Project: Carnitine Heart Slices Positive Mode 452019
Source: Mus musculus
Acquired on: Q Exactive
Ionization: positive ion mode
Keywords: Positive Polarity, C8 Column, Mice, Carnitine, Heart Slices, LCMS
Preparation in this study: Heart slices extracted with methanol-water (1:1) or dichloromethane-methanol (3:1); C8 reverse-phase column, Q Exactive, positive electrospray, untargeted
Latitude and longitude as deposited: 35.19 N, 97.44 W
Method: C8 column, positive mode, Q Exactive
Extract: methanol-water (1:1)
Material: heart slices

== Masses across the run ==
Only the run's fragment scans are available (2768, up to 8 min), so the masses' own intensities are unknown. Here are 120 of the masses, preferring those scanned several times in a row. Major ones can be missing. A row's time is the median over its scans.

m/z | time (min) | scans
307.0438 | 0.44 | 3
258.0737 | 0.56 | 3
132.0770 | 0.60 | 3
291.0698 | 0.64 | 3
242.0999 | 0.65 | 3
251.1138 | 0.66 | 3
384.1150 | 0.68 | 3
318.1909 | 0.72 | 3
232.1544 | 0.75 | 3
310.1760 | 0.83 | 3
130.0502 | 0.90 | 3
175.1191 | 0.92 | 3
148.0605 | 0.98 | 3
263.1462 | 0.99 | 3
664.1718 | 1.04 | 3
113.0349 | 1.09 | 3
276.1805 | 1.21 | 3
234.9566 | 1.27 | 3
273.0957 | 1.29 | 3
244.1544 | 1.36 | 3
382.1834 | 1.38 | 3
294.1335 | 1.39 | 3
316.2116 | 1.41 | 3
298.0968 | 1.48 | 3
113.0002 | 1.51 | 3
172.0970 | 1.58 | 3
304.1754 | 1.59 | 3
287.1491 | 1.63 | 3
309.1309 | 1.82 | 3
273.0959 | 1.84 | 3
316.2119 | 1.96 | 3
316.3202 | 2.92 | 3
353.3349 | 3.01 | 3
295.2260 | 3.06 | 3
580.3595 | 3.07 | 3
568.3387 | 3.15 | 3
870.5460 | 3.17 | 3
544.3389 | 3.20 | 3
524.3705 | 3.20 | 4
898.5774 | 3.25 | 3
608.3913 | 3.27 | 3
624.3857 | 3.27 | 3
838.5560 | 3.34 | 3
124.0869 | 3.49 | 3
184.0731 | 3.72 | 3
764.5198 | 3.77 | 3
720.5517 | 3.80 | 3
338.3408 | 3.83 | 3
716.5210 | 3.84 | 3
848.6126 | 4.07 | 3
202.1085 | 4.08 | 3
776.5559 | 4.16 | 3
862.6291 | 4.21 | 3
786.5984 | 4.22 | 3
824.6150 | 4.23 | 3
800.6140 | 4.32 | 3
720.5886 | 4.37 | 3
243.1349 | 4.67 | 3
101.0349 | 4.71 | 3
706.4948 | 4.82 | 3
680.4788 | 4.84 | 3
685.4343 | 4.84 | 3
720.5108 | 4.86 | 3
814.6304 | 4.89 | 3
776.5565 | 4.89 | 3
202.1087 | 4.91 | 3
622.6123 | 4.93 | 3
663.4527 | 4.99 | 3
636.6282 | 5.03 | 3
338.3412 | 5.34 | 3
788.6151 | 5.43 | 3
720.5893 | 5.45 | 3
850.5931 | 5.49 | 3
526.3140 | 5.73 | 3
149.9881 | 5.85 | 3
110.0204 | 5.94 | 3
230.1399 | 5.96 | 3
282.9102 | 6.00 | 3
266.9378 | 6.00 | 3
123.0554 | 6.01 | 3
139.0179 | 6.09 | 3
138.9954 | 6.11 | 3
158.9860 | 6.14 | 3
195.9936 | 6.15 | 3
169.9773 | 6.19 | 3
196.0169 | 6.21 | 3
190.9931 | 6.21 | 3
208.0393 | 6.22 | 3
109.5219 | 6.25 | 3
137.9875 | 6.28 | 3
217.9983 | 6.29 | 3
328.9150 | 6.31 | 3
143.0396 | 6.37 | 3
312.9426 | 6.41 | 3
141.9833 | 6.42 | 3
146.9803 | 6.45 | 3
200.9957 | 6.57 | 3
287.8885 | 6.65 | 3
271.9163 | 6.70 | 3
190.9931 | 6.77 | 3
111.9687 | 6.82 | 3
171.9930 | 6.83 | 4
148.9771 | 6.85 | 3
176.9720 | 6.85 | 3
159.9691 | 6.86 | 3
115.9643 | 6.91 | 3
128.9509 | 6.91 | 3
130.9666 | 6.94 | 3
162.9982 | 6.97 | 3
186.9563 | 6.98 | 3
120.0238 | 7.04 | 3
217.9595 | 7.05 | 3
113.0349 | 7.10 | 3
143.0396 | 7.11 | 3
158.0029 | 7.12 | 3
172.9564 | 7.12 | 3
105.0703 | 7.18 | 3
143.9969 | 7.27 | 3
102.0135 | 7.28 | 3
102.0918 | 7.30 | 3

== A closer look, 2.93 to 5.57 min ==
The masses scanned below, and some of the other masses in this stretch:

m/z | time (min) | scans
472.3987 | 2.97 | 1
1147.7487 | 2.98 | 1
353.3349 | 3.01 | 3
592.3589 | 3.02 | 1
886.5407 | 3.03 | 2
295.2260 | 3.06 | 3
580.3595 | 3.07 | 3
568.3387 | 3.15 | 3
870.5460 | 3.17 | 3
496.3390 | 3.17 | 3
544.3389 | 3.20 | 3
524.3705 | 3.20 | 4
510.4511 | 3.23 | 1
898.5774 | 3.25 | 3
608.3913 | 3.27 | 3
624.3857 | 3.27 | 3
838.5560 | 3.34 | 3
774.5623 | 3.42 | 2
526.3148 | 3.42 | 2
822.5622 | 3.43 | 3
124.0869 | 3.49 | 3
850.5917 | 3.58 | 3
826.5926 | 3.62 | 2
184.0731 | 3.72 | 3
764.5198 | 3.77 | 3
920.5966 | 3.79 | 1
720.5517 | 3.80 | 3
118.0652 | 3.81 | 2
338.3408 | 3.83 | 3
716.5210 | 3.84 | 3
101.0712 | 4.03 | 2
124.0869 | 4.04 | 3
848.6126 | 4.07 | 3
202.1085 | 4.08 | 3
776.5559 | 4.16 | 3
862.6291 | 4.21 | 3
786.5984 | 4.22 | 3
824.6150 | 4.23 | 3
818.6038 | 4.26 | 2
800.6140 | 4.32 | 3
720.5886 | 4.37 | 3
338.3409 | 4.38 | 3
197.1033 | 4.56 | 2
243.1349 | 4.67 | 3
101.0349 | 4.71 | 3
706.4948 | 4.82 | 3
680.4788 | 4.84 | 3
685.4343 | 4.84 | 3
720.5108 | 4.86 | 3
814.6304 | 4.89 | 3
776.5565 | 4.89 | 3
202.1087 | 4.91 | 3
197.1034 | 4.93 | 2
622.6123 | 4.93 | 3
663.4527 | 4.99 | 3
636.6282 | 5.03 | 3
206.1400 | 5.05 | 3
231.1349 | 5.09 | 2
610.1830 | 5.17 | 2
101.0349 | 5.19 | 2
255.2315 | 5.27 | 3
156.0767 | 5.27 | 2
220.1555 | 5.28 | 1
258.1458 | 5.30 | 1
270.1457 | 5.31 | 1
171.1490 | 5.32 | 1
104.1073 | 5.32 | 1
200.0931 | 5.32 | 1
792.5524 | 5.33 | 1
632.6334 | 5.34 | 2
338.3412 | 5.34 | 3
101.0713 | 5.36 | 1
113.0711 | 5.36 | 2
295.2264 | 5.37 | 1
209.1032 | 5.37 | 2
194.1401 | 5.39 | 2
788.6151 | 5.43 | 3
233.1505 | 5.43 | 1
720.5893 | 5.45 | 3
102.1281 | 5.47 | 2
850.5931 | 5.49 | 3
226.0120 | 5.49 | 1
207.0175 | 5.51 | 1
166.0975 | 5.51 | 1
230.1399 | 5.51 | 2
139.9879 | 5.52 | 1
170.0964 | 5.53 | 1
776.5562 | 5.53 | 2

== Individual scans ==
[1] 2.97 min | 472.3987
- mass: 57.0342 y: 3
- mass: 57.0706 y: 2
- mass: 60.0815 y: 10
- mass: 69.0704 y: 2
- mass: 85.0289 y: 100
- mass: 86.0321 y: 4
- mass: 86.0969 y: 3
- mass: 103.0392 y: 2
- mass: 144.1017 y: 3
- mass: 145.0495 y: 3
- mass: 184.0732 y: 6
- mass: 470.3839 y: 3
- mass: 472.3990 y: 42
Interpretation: Lipid: CAR 20:0;O (C27H53NO5, [M+H]+). Only the carbons, unsaturation and extra oxygens of the chain are known.
Assigned peaks:
  60.0815 C3H10N+
  85.0289 C4H5O2+
  472.3990 C27H54NO5+ (precursor)

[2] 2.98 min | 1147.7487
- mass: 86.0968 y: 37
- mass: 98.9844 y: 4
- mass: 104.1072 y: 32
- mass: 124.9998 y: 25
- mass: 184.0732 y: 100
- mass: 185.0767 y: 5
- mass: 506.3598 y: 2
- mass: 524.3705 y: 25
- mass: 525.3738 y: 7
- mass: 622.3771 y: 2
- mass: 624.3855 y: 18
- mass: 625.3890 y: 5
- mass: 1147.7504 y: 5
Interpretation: Low-mass fragments fit 104.1072 C5H14NO+, 86.0968 C5H12N+. Commonly read as 104.1072 (choline), though other structures fit.

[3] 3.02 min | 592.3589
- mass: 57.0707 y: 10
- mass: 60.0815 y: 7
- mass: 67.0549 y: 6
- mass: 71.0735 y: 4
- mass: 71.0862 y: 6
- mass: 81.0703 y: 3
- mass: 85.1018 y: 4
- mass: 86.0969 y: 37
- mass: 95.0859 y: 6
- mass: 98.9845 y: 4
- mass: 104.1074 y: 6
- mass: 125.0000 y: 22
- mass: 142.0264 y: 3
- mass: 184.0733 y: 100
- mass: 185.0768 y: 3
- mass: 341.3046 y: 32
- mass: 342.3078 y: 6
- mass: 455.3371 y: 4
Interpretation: Tentative composition C29H55NO9P+. Confidence 0.66. Likely class: Glycerophospholipids.
Assigned peaks:
  57.0707 C4H9+
  60.0815 C3H10N+
  67.0549 C5H7+
  71.0862 C5H11+
  86.0969 C5H12N+
  95.0859 C7H11+
  104.1074 C5H14NO+
  125.0000 C2H6O4P+
  341.3046 C21H41O3+
  455.3371 C26H47O6+

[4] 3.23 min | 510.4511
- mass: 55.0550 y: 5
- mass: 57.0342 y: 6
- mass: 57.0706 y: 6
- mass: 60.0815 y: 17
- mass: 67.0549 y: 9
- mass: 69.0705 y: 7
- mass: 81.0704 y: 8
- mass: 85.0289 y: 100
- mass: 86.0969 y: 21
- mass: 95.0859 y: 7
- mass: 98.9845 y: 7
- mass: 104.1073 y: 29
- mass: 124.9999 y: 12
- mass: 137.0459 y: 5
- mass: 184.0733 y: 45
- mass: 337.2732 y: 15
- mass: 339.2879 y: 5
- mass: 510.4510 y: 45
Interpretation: Low-mass fragments fit 104.1073 C5H14NO+, 95.0859 C7H11+, 86.0969 C5H12N+, 85.0289 C4H5O2+, 81.0704 C6H9+, 69.0705 C5H9+, 67.0549 C5H7+, 60.0815 C3H10N+, 57.0706 C4H9+, 57.0342 C3H5O+, 55.0550 C4H7+. Commonly read as 104.1073 (choline), 85.0289 (the acylcarnitine marker), though other structures fit.

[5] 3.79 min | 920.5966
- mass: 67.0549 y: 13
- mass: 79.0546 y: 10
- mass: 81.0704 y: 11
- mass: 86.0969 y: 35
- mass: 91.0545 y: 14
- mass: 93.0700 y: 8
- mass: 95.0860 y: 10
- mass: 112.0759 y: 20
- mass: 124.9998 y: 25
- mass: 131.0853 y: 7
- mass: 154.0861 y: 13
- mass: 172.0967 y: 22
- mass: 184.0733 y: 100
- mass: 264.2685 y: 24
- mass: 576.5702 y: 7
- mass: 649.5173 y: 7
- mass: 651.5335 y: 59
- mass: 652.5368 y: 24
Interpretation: Low-mass fragments fit 131.0853 C10H11+, 95.0860 C7H11+, 93.0700 C7H9+, 91.0545 C7H7+, 86.0969 C5H12N+, 81.0704 C6H9+, 79.0546 C6H7+, 67.0549 C5H7+.

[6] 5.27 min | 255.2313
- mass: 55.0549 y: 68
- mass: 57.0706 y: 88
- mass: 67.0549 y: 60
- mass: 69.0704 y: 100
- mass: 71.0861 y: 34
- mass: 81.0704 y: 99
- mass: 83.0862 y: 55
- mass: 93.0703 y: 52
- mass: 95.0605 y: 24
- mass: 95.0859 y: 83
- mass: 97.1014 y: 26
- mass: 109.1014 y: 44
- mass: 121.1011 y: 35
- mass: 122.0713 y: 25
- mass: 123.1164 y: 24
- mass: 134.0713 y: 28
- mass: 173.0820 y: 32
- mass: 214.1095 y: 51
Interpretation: Ion C16H31O2+, likely [M+H]+ of C16H30O2; structure open. Confidence 0.71.
Assigned peaks:
  55.0549 C4H7+
  57.0706 C4H9+
  67.0549 C5H7+
  69.0704 C5H9+
  71.0861 C5H11+
  81.0704 C6H9+
  83.0862 C6H11+
  93.0703 C7H9+
  95.0859 C7H11+
  97.1014 C7H13+
  109.1014 C8H13+
  121.1011 C9H13+
  123.1164 C9H15+

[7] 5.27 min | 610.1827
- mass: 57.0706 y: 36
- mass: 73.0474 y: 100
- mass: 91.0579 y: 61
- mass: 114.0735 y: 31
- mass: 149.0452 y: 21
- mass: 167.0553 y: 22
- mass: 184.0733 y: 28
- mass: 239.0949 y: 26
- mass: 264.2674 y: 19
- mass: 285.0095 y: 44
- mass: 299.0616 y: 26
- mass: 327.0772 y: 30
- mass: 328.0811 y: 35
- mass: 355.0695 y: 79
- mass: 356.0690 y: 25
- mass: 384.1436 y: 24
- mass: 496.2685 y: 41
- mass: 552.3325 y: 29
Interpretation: Likely siloxane background ion. Confidence 0.95.

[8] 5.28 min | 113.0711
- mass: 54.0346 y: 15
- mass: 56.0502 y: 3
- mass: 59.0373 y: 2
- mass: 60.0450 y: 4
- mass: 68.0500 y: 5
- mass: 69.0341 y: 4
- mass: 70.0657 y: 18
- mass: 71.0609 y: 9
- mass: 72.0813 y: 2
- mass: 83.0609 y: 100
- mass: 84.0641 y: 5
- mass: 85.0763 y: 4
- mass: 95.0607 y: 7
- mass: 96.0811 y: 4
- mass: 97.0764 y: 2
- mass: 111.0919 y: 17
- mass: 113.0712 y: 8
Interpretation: Ion C5H9N2O+, likely [M+H]+ of C5H8N2O; structure open. Confidence 0.76.
Assigned peaks:
  54.0346 C3H4N+ (loss of C2H5NO)
  68.0500 C4H6N+ (loss of CH3NO)
  70.0657 C4H8N+ (loss of HNCO)
  71.0609 C3H7N2+ (loss of C2H2O)
  83.0609 C4H7N2+ (loss of CH2O)
  85.0763 C4H9N2+ (loss of CO)
  95.0607 C5H7N2+ (loss of H2O)
  113.0712 C5H9N2O+ (precursor)

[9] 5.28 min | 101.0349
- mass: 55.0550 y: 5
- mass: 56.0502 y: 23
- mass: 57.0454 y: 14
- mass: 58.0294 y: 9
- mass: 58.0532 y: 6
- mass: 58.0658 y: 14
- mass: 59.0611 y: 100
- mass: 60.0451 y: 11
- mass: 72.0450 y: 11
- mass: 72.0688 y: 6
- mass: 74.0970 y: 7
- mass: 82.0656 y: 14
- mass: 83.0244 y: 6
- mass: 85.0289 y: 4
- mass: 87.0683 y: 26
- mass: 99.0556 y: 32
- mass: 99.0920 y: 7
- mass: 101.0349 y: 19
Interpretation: Ion C3H5N2O2+, likely [M+H]+ of C3H4N2O2; structure open. Some main peaks are unassigned, so the spectrum may be mixed.

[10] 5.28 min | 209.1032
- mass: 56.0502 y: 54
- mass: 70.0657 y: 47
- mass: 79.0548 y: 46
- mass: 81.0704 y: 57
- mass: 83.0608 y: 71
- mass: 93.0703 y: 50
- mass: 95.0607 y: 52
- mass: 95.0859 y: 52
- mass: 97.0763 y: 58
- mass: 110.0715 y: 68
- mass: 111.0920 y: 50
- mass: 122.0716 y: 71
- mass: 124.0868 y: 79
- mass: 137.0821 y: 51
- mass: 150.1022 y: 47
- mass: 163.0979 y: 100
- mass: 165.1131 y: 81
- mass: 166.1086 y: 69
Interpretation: Ion formula C9H13N4O2+; adduct and structure open. This scan alone may not settle the call. Confidence 0.96.
Structure candidates for C9H14N4O3 [M+H-H2O]+, most likely first:
  Carnosine, NCCC(=O)NC(Cc1cnc[nH]1)C(=O)O 20%
  none of these 80%
Assigned peaks:
  56.0502 C3H6N+
  70.0657 C4H8N+
  79.0548 C6H7+
  81.0704 C6H9+
  83.0608 C4H7N2+
  93.0703 C7H9+
  95.0607 C5H7N2+
  95.0859 C7H11+
  97.0763 C5H9N2+
  110.0715 C5H8N3+ (loss of C4H5NO2)
  111.0920 C6H11N2+ (loss of C3H2N2O2)
  122.0716 C6H8N3+ (loss of C3H5NO2)
  124.0868 C6H10N3+ (loss of C3H3NO2)
  137.0821 C6H9N4+ (loss of C3H4O2)
  150.1022 C8H12N3+ (loss of CHNO2)
  163.0979 C8H11N4+ (loss of CH2O2)
  165.1131 C8H13N4+ (loss of CO2)

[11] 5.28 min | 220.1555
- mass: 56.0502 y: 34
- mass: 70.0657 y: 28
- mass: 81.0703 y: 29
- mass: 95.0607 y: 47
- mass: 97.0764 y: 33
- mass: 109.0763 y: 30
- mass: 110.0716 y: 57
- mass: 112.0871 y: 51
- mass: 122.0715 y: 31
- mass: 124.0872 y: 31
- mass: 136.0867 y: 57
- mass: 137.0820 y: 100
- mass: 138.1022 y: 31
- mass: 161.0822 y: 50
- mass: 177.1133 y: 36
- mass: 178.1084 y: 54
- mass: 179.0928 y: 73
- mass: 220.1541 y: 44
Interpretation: Tentative composition C11H18N5+. Confidence 0.52.
Assigned peaks:
  56.0502 C3H6N+
  70.0657 C4H8N+
  81.0703 C6H9+
  95.0607 C5H7N2+
  97.0764 C5H9N2+
  109.0763 C6H9N2+
  110.0716 C5H8N3+
  112.0871 C5H10N3+
  122.0715 C6H8N3+ (loss of C5H10N2)
  124.0872 C6H10N3+ (loss of C5H8N2)
  136.0867 C7H10N3+ (loss of C4H8N2)
  137.0820 C6H9N4+ (loss of C5H9N)
  138.1022 C7H12N3+ (loss of C4H6N2)
  161.0822 C8H9N4+ (loss of C3H9N)
  178.1084 C8H12N5+ (loss of C3H6)
  220.1541 C11H18N5+ (precursor)

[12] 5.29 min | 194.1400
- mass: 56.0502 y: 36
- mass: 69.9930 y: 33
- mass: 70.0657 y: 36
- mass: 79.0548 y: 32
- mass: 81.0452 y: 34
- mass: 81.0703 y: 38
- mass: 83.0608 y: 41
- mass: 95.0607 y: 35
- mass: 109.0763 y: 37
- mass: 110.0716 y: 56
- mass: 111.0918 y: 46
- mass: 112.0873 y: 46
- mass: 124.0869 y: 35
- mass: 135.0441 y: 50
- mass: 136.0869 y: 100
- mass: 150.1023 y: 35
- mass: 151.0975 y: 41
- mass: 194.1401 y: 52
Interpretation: Tentative composition C9H16N5+. Confidence 0.57.
Assigned peaks:
  56.0502 C3H6N+
  70.0657 C4H8N+
  79.0548 C6H7+
  81.0452 C4H5N2+
  81.0703 C6H9+
  83.0608 C4H7N2+
  95.0607 C5H7N2+ (loss of C4H9N3)
  109.0763 C6H9N2+ (loss of C3H7N3)
  110.0716 C5H8N3+ (loss of C4H8N2)
  111.0918 C6H11N2+ (loss of C3H5N3)
  112.0873 C5H10N3+ (loss of C4H6N2)
  124.0869 C6H10N3+ (loss of C3H6N2)
  136.0869 C7H10N3+ (loss of C2H6N2)
  150.1023 C8H12N3+ (loss of CH4N2)
  151.0975 C7H11N4+ (loss of C2H5N)
  194.1401 C9H16N5+ (precursor)

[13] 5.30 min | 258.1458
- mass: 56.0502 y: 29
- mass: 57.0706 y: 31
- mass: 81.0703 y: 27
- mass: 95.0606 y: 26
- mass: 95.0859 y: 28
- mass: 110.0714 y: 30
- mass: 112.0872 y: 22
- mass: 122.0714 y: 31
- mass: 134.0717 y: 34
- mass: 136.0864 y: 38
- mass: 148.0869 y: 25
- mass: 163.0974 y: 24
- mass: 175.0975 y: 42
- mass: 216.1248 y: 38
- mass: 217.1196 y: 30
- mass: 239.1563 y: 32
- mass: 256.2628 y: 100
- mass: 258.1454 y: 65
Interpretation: Tentative composition C12H16N7+. This ion alone may not settle the call. Confidence 0.66.
Assigned peaks:
  56.0502 C3H6N+
  57.0706 C4H9+
  81.0703 C6H9+
  95.0606 C5H7N2+
  95.0859 C7H11+
  110.0714 C5H8N3+
  112.0872 C5H10N3+
  122.0714 C6H8N3+
  134.0717 C7H8N3+
  136.0864 C7H10N3+
  148.0869 C8H10N3+
  163.0974 C8H11N4+ (loss of C4H5N3)
  175.0975 C9H11N4+ (loss of C3H5N3)
  216.1248 C11H14N5+ (loss of CH2N2)
  217.1196 C10H13N6+ (loss of C2H3N)
  258.1454 C12H16N7+ (precursor)

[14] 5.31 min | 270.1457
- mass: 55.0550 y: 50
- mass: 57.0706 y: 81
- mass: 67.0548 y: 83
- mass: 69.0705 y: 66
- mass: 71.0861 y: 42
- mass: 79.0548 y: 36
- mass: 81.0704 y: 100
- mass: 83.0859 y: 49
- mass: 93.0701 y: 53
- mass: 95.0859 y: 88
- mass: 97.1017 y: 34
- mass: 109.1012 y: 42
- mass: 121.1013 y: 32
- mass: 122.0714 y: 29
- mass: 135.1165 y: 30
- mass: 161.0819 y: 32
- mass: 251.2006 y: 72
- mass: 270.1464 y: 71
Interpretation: Tentative composition C12H20N3O4+. This spectrum alone may not be enough to confirm it. Confidence 0.57.
Assigned peaks:
  55.0550 C4H7+
  57.0706 C4H9+
  67.0548 C5H7+
  69.0705 C5H9+
  71.0861 C5H11+
  79.0548 C6H7+
  81.0704 C6H9+
  83.0859 C6H11+
  93.0701 C7H9+
  95.0859 C7H11+
  97.1017 C7H13+
  109.1012 C8H13+
  121.1013 C9H13+
  122.0714 C6H8N3+
  135.1165 C10H15+
  161.0819 C7H13O4+
  270.1464 C12H20N3O4+ (precursor)

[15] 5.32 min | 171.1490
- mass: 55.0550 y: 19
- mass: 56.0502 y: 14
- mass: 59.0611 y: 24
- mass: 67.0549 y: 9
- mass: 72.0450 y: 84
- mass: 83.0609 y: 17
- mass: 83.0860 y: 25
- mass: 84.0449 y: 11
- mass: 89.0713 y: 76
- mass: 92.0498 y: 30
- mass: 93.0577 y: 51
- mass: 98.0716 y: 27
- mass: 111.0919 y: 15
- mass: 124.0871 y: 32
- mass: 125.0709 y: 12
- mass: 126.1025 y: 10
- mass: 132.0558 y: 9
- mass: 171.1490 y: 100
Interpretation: Ion C9H19N2O+, likely [M+H]+ of C9H18N2O; structure open. Confidence 0.83.
Structure candidates for C9H18N2O [M+H]+, most likely first:
  3-Cyclohexyl-1,1-dimethylurea, CN(C)C(=O)NC1CCCCC1 33%
  none of these 67%
Assigned peaks:
  55.0550 C4H7+
  56.0502 C3H6N+
  59.0611 C2H7N2+
  67.0549 C5H7+
  72.0450 C3H6NO+ (loss of C6H13N)
  83.0609 C4H7N2+ (loss of C5H12O)
  83.0860 C6H11+ (loss of C3H8N2O)
  84.0449 C4H6NO+ (loss of C5H13N)
  89.0713 C3H9N2O+ (loss of C6H10)
  92.0498 C6H6N+
  93.0577 C6H7N+•
  111.0919 C6H11N2+ (loss of C3H8O)
  171.1490 C9H19N2O+ (precursor)

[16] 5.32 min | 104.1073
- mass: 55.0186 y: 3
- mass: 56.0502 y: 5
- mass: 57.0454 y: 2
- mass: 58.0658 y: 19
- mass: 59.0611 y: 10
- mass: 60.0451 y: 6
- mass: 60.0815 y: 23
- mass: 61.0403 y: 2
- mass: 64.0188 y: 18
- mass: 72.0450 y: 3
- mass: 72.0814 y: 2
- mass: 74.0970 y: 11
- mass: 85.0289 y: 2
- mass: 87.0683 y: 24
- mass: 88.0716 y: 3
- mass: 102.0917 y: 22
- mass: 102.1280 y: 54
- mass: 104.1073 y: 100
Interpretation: Tentative composition C5H14NO+. May be an in-source fragment.

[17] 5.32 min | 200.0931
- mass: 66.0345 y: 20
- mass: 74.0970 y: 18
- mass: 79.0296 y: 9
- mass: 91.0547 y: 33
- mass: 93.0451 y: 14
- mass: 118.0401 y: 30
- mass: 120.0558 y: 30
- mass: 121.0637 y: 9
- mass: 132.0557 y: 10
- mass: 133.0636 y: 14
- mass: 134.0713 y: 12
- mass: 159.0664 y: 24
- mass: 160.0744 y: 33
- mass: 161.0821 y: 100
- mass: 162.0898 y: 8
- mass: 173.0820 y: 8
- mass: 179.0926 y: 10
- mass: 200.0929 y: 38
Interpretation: Tentative composition C10H10N5+. This spectrum alone may not be enough to confirm it. Confidence 0.75.
Assigned peaks:
  66.0345 C4H4N+
  79.0296 C4H3N2+
  91.0547 C7H7+
  93.0451 C5H5N2+
  118.0401 C6H4N3+ (loss of C4H6N2)
  120.0558 C6H6N3+ (loss of C4H4N2)
  132.0557 C7H6N3+ (loss of C3H4N2)
  133.0636 C7H7N3+•
  134.0713 C7H8N3+ (loss of C3H2N2)
  159.0664 C8H7N4+ (loss of C2H3N)
  160.0744 C8H8N4+•
  161.0821 C8H9N4+ (loss of C2HN)
  173.0820 C9H9N4+ (loss of HCN)
  200.0929 C10H10N5+ (precursor)

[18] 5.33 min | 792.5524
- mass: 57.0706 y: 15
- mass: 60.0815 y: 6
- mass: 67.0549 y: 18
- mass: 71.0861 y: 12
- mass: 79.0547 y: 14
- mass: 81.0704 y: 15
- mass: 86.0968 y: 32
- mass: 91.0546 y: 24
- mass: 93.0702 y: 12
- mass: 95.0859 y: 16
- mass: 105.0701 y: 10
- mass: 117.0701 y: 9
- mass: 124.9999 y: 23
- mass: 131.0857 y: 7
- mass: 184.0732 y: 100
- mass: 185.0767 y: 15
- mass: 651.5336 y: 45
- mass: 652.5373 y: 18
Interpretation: Tentative composition C45H79NO8P+. Confidence 0.85. Likely class: Glycerophospholipids.
Assigned peaks:
  57.0706 C4H9+
  60.0815 C3H10N+
  67.0549 C5H7+
  71.0861 C5H11+
  79.0547 C6H7+
  81.0704 C6H9+
  86.0968 C5H12N+
  91.0546 C7H7+
  93.0702 C7H9+
  95.0859 C7H11+
  105.0701 C8H9+
  117.0701 C9H9+
  124.9999 C2H6O4P+
  131.0857 C10H11+

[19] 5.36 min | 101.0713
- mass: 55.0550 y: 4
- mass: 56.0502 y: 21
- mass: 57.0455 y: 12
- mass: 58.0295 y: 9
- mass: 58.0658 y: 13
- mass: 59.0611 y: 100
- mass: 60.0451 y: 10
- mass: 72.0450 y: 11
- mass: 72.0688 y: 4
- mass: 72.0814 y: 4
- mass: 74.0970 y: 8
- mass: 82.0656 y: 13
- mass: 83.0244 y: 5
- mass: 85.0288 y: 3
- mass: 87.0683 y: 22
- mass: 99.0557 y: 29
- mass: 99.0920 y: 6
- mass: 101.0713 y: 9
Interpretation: Ion C4H9N2O+, likely [M+H]+ of C4H8N2O; structure open. Confidence 0.82.
Assigned peaks:
  56.0502 C3H6N+ (loss of CH3NO)
  57.0455 C2H5N2+ (loss of C2H4O)
  58.0295 C2H4NO+ (loss of C2H5N)
  58.0658 C3H8N+ (loss of HNCO)
  59.0611 C2H7N2+ (loss of C2H2O)
  60.0451 C2H6NO+ (loss of C2H3N)
  72.0450 C3H6NO+ (loss of CH3N)
  101.0713 C4H9N2O+ (precursor)

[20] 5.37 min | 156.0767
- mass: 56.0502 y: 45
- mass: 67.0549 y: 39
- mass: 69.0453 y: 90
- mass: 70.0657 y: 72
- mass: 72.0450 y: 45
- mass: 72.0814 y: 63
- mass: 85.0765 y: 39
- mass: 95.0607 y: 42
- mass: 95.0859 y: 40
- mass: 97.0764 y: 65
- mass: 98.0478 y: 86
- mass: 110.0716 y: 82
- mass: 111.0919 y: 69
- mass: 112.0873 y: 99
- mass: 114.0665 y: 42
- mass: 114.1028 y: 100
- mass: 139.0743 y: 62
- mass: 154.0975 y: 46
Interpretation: Ion formula C6H10N3O2+; adduct and structure open. Confidence 0.93.
Structure candidates for C6H9N3O2 [M+H]+, most likely first:
  histidine, NC(Cc1c[nH]cn1)C(=O)O 12%
  none of these 88%
Assigned peaks:
  56.0502 C3H6N+
  67.0549 C5H7+ (loss of CH3N3O2)
  69.0453 C3H5N2+ (loss of C3H5NO2)
  70.0657 C4H8N+ (loss of C2H2N2O2)
  72.0450 C3H6NO+ (loss of C3H4N2O)
  72.0814 C4H10N+ (loss of C2N2O2)
  85.0765 C4H9N2+ (loss of C2HNO2)
  95.0607 C5H7N2+ (loss of CH3NO2)
  97.0764 C5H9N2+ (loss of CHNO2)
  110.0716 C5H8N3+ (loss of CH2O2)
  112.0873 C5H10N3+ (loss of CO2)
  114.0665 C4H8N3O+ (loss of C2H2O)
  139.0743 C6H9N3O+•

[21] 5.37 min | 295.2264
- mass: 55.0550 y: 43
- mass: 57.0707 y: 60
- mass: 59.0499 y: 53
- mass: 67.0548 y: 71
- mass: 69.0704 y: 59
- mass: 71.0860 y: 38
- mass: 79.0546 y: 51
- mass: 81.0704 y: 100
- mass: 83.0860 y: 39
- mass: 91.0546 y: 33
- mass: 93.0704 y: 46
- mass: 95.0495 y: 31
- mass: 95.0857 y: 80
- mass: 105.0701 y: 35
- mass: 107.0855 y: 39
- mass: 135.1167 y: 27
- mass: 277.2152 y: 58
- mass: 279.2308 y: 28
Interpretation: Ion C18H31O3+, likely [M+H]+ of C18H30O3; structure open. Confidence 0.77. Likely class: Fatty Acyls.
Assigned peaks:
  55.0550 C4H7+
  57.0707 C4H9+
  59.0499 C3H7O+
  67.0548 C5H7+
  69.0704 C5H9+
  71.0860 C5H11+
  79.0546 C6H7+
  81.0704 C6H9+
  83.0860 C6H11+
  91.0546 C7H7+
  93.0704 C7H9+
  95.0495 C6H7O+
  95.0857 C7H11+
  105.0701 C8H9+
  107.0855 C8H11+
  135.1167 C10H15+

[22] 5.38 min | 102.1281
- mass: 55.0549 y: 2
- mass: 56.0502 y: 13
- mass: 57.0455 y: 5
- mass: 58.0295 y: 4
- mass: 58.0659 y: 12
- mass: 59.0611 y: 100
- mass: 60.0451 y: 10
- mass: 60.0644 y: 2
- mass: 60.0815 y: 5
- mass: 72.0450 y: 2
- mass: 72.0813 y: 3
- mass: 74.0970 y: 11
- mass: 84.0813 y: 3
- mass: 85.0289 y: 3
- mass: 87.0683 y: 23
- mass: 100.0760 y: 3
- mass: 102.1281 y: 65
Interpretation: Ion formula C6H16N+; adduct and structure open. This scan alone may not settle the call.

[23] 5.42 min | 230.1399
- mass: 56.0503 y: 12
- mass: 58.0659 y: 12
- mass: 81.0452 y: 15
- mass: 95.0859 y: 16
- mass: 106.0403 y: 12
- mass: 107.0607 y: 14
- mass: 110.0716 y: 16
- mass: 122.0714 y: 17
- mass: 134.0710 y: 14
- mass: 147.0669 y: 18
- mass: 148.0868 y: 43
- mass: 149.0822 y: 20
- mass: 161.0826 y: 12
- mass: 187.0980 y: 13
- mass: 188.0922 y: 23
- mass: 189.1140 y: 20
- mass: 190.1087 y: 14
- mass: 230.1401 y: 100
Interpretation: Tentative composition C12H16N5+. This scan alone may not settle the call. Confidence 0.76.
Assigned peaks:
  56.0503 C3H6N+
  58.0659 C3H8N+
  81.0452 C4H5N2+
  95.0859 C7H11+
  106.0403 C5H4N3+
  107.0607 C6H7N2+
  110.0716 C5H8N3+
  122.0714 C6H8N3+
  134.0710 C7H8N3+ (loss of C5H8N2)
  147.0669 C7H7N4+ (loss of C5H9N)
  148.0868 C8H10N3+ (loss of C4H6N2)
  149.0822 C7H9N4+ (loss of C5H7N)
  161.0826 C8H9N4+ (loss of C4H7N)
  187.0980 C10H11N4+ (loss of C2H5N)
  189.1140 C10H13N4+ (loss of C2H3N)
  190.1087 C9H12N5+ (loss of C3H4)
  230.1401 C12H16N5+ (precursor)

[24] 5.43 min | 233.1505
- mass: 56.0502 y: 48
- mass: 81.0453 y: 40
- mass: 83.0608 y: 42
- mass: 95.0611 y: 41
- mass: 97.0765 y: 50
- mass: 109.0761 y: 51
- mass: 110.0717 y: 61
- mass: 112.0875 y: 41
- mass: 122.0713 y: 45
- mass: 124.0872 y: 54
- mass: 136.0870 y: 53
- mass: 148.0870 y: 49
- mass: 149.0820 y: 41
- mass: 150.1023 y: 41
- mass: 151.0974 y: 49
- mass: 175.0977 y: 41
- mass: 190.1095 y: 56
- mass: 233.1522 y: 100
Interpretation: Tentative composition C11H17N6+. This ion alone may not settle the call. Confidence 0.84.
Assigned peaks:
  56.0502 C3H6N+
  81.0453 C4H5N2+
  83.0608 C4H7N2+
  95.0611 C5H7N2+
  97.0765 C5H9N2+
  109.0761 C6H9N2+
  110.0717 C5H8N3+
  112.0875 C5H10N3+
  122.0713 C6H8N3+
  124.0872 C6H10N3+
  136.0870 C7H10N3+ (loss of C4H7N3)
  148.0870 C8H10N3+ (loss of C3H7N3)
  149.0820 C7H9N4+ (loss of C4H8N2)
  150.1023 C8H12N3+ (loss of C3H5N3)
  151.0974 C7H11N4+ (loss of C4H6N2)
  175.0977 C9H11N4+ (loss of C2H6N2)
  190.1095 C9H12N5+ (loss of C2H5N)
  233.1522 C11H17N6+ (precursor)

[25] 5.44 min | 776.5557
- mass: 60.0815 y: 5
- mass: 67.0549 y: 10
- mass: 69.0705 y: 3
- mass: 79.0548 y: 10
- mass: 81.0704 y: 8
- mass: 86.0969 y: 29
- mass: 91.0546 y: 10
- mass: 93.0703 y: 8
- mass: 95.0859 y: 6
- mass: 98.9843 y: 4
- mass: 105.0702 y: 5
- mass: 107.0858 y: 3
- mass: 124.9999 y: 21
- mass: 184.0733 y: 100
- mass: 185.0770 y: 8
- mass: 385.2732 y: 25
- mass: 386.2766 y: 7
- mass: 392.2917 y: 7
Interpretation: Tentative composition C45H79NO7P+. Confidence 0.85.
Assigned peaks:
  60.0815 C3H10N+
  67.0549 C5H7+
  79.0548 C6H7+
  81.0704 C6H9+
  86.0969 C5H12N+
  91.0546 C7H7+
  93.0703 C7H9+
  95.0859 C7H11+
  105.0702 C8H9+
  124.9999 C2H6O4P+
  392.2917 C20H43NO4P+

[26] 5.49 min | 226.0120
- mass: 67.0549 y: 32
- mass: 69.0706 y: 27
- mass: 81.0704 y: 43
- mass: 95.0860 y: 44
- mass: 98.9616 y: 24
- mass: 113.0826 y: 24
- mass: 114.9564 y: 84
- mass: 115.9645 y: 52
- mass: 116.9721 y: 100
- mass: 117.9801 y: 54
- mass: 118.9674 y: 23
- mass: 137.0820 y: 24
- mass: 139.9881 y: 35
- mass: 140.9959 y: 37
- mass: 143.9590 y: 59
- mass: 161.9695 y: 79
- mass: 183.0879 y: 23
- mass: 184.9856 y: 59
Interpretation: Likely inorganic or metal-containing ion. This scan alone may not settle the call. Confidence 0.78.

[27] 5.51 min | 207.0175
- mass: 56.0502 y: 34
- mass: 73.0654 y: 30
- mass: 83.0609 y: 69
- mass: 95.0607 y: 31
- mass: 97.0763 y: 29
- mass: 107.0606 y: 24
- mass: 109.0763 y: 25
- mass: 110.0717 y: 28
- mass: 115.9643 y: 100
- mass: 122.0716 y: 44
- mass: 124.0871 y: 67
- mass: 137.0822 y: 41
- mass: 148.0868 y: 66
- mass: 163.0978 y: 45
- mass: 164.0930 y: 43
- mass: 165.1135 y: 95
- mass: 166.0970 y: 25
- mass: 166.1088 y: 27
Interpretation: Likely inorganic or metal-containing ion. This scan alone may not settle the call. Confidence 0.77.

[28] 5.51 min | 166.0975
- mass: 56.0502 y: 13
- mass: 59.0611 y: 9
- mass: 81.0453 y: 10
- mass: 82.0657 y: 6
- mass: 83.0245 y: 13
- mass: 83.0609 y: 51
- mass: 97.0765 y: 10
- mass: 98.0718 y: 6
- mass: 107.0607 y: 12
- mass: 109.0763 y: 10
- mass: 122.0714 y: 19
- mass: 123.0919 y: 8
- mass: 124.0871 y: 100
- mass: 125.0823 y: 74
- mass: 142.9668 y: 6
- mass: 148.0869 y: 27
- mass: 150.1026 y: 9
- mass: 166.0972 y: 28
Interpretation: Ion C8H12N3O+, likely [M+H]+ of C8H11N3O; structure open. Confidence 0.85.
Structure candidates for C8H11N3O [M+H]+, most likely first:
  N-(2,5-dimethylpyrimidin-4-yl)acetamide, CC(=O)Nc1nc(C)ncc1C (in silico) 9%
  CC(=O)Nc1cnc(C)nc1C (in silico) 4%
  CC(=O)Nc1nc(C)cnc1C (in silico) 4%
  none of these 83%
Assigned peaks:
  56.0502 C3H6N+
  59.0611 C2H7N2+
  81.0453 C4H5N2+ (loss of C4H7NO)
  82.0657 C5H8N+ (loss of C3H4N2O)
  83.0245 C3H3N2O+ (loss of C5H9N)
  83.0609 C4H7N2+ (loss of C4H5NO)
  97.0765 C5H9N2+ (loss of C3H3NO)
  98.0718 C4H8N3+ (loss of C4H4O)
  107.0607 C6H7N2+ (loss of C2H5NO)
  109.0763 C6H9N2+ (loss of C2H3NO)
  122.0714 C6H8N3+ (loss of C2H4O)
  123.0919 C7H11N2+ (loss of HNCO)
  124.0871 C6H10N3+ (loss of C2H2O)
  148.0869 C8H10N3+ (loss of H2O)
  166.0972 C8H12N3O+ (precursor)

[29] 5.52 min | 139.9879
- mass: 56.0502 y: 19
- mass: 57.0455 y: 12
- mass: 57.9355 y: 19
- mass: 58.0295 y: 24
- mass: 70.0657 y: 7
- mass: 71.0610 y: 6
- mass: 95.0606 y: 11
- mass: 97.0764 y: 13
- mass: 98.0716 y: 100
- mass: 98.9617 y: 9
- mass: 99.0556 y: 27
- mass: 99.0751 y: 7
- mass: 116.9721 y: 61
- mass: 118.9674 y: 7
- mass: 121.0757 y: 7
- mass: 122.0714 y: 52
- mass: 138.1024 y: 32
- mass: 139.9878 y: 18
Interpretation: Likely inorganic or metal-containing ion. This scan alone may not settle the call. Confidence 0.78.

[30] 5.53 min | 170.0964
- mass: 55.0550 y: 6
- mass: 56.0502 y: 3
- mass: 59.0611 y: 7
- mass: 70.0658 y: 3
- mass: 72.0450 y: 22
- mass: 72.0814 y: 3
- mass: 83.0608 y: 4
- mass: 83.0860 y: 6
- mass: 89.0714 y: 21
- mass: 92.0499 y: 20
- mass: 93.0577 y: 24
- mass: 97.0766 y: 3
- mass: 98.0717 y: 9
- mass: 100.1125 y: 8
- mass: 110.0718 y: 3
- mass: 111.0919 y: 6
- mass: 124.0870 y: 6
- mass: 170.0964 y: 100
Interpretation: Ion formula C12H12N+; adduct and structure open.

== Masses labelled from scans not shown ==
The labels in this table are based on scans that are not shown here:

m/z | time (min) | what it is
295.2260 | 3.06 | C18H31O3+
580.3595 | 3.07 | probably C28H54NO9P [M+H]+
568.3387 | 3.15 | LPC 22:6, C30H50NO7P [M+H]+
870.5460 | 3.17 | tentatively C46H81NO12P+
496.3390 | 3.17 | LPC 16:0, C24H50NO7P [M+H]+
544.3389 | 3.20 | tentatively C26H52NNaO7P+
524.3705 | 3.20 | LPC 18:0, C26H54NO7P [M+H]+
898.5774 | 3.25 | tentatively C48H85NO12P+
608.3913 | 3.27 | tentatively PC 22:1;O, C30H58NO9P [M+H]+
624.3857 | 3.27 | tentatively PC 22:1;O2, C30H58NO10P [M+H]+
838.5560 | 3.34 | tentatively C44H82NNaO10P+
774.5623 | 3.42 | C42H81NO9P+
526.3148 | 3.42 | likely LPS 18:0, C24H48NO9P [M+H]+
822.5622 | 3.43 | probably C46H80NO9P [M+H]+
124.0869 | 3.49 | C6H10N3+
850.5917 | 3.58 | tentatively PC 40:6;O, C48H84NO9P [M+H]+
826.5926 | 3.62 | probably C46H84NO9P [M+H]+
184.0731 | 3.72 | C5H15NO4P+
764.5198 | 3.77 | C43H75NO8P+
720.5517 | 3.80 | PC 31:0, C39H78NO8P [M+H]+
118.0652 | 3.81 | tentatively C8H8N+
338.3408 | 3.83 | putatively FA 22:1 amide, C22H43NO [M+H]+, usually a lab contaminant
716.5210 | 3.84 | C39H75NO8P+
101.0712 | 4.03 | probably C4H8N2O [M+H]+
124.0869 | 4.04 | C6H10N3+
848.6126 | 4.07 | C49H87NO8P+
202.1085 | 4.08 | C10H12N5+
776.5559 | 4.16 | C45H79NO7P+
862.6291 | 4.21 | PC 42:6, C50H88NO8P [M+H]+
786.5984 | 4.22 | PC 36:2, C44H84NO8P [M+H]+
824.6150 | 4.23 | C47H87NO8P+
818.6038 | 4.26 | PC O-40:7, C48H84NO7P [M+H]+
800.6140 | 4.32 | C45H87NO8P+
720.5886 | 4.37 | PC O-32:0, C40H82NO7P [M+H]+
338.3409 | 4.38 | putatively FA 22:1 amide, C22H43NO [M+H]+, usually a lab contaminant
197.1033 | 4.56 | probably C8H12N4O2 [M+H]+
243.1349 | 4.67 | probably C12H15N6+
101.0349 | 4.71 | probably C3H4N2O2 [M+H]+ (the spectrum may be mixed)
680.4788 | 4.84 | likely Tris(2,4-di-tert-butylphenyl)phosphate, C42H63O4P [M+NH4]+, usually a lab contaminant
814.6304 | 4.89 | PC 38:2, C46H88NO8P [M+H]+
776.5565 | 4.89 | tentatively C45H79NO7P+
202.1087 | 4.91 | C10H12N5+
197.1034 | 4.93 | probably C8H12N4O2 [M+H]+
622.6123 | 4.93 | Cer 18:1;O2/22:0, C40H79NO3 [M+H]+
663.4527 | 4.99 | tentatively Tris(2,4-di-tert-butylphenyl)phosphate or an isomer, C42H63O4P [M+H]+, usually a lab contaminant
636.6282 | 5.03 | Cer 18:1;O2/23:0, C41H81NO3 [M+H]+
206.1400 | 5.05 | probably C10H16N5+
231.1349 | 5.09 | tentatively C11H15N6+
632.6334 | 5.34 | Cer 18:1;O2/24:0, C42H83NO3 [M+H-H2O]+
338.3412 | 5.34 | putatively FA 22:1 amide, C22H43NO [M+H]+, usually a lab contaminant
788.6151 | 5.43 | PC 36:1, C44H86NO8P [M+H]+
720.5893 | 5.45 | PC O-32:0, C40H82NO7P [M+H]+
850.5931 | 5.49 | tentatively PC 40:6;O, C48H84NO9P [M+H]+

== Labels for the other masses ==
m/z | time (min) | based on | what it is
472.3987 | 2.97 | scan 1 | CAR 20:0;O, C27H53NO5 [M+H]+
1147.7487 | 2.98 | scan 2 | unassigned
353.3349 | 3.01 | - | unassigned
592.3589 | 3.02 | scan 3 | tentatively C29H55NO9P+
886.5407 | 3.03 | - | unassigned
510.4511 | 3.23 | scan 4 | unassigned
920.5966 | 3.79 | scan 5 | unassigned
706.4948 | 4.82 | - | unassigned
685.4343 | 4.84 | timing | probably [M+Na]+ of the molecule that gives 680.4788 (likely Tris(2,4-di-tert-butylphenyl)phosphate), usually a lab contaminant
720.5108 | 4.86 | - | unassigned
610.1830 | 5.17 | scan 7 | probably a siloxane background ion
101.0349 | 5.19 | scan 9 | probably C3H4N2O2 [M+H]+ (the spectrum may be mixed)
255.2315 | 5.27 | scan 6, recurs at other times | probably C16H30O2 [M+H]+ (perhaps background, or a peak's tail)
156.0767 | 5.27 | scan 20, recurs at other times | C6H10N3O2+ (perhaps background, or a peak's tail)
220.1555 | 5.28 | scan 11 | tentatively C11H18N5+
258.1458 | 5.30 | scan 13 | tentatively C12H16N7+
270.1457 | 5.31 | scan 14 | tentatively C12H20N3O4+
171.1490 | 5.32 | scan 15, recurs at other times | probably C9H18N2O [M+H]+ (perhaps background, or a peak's tail)
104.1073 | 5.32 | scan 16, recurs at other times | tentatively C5H14NO+ (perhaps background, or a peak's tail)
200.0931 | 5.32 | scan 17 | tentatively C10H10N5+
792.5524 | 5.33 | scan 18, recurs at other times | tentatively C45H79NO8P+ (perhaps background, or a peak's tail)
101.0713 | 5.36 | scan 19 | probably C4H8N2O [M+H]+
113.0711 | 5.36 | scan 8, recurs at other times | probably C5H8N2O [M+H]+ (perhaps background, or a peak's tail)
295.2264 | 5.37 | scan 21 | probably C18H30O3 [M+H]+
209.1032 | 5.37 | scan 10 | probably C9H13N4O2+
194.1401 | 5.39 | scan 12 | tentatively C9H16N5+
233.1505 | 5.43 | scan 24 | tentatively C11H17N6+
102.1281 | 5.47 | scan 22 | probably C6H16N+
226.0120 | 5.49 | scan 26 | probably an inorganic or metal-containing ion
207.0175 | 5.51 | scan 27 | probably an inorganic or metal-containing ion
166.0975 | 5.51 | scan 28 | probably C8H11N3O [M+H]+
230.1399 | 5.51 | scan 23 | tentatively C12H16N5+
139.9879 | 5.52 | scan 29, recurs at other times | probably an inorganic or metal-containing ion (perhaps background, or a peak's tail)
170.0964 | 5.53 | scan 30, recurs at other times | probably C12H12N+ (perhaps background, or a peak's tail)
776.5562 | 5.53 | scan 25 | tentatively C45H79NO7P+

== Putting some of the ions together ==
- At 4.84 min, 2 masses probably come from one molecule, likely Tris(2,4-di-tert-butylphenyl)phosphate (C42H63O4P), usually a lab contaminant: 680.4788 [M+NH4]+ and 685.4343 [M+Na]+.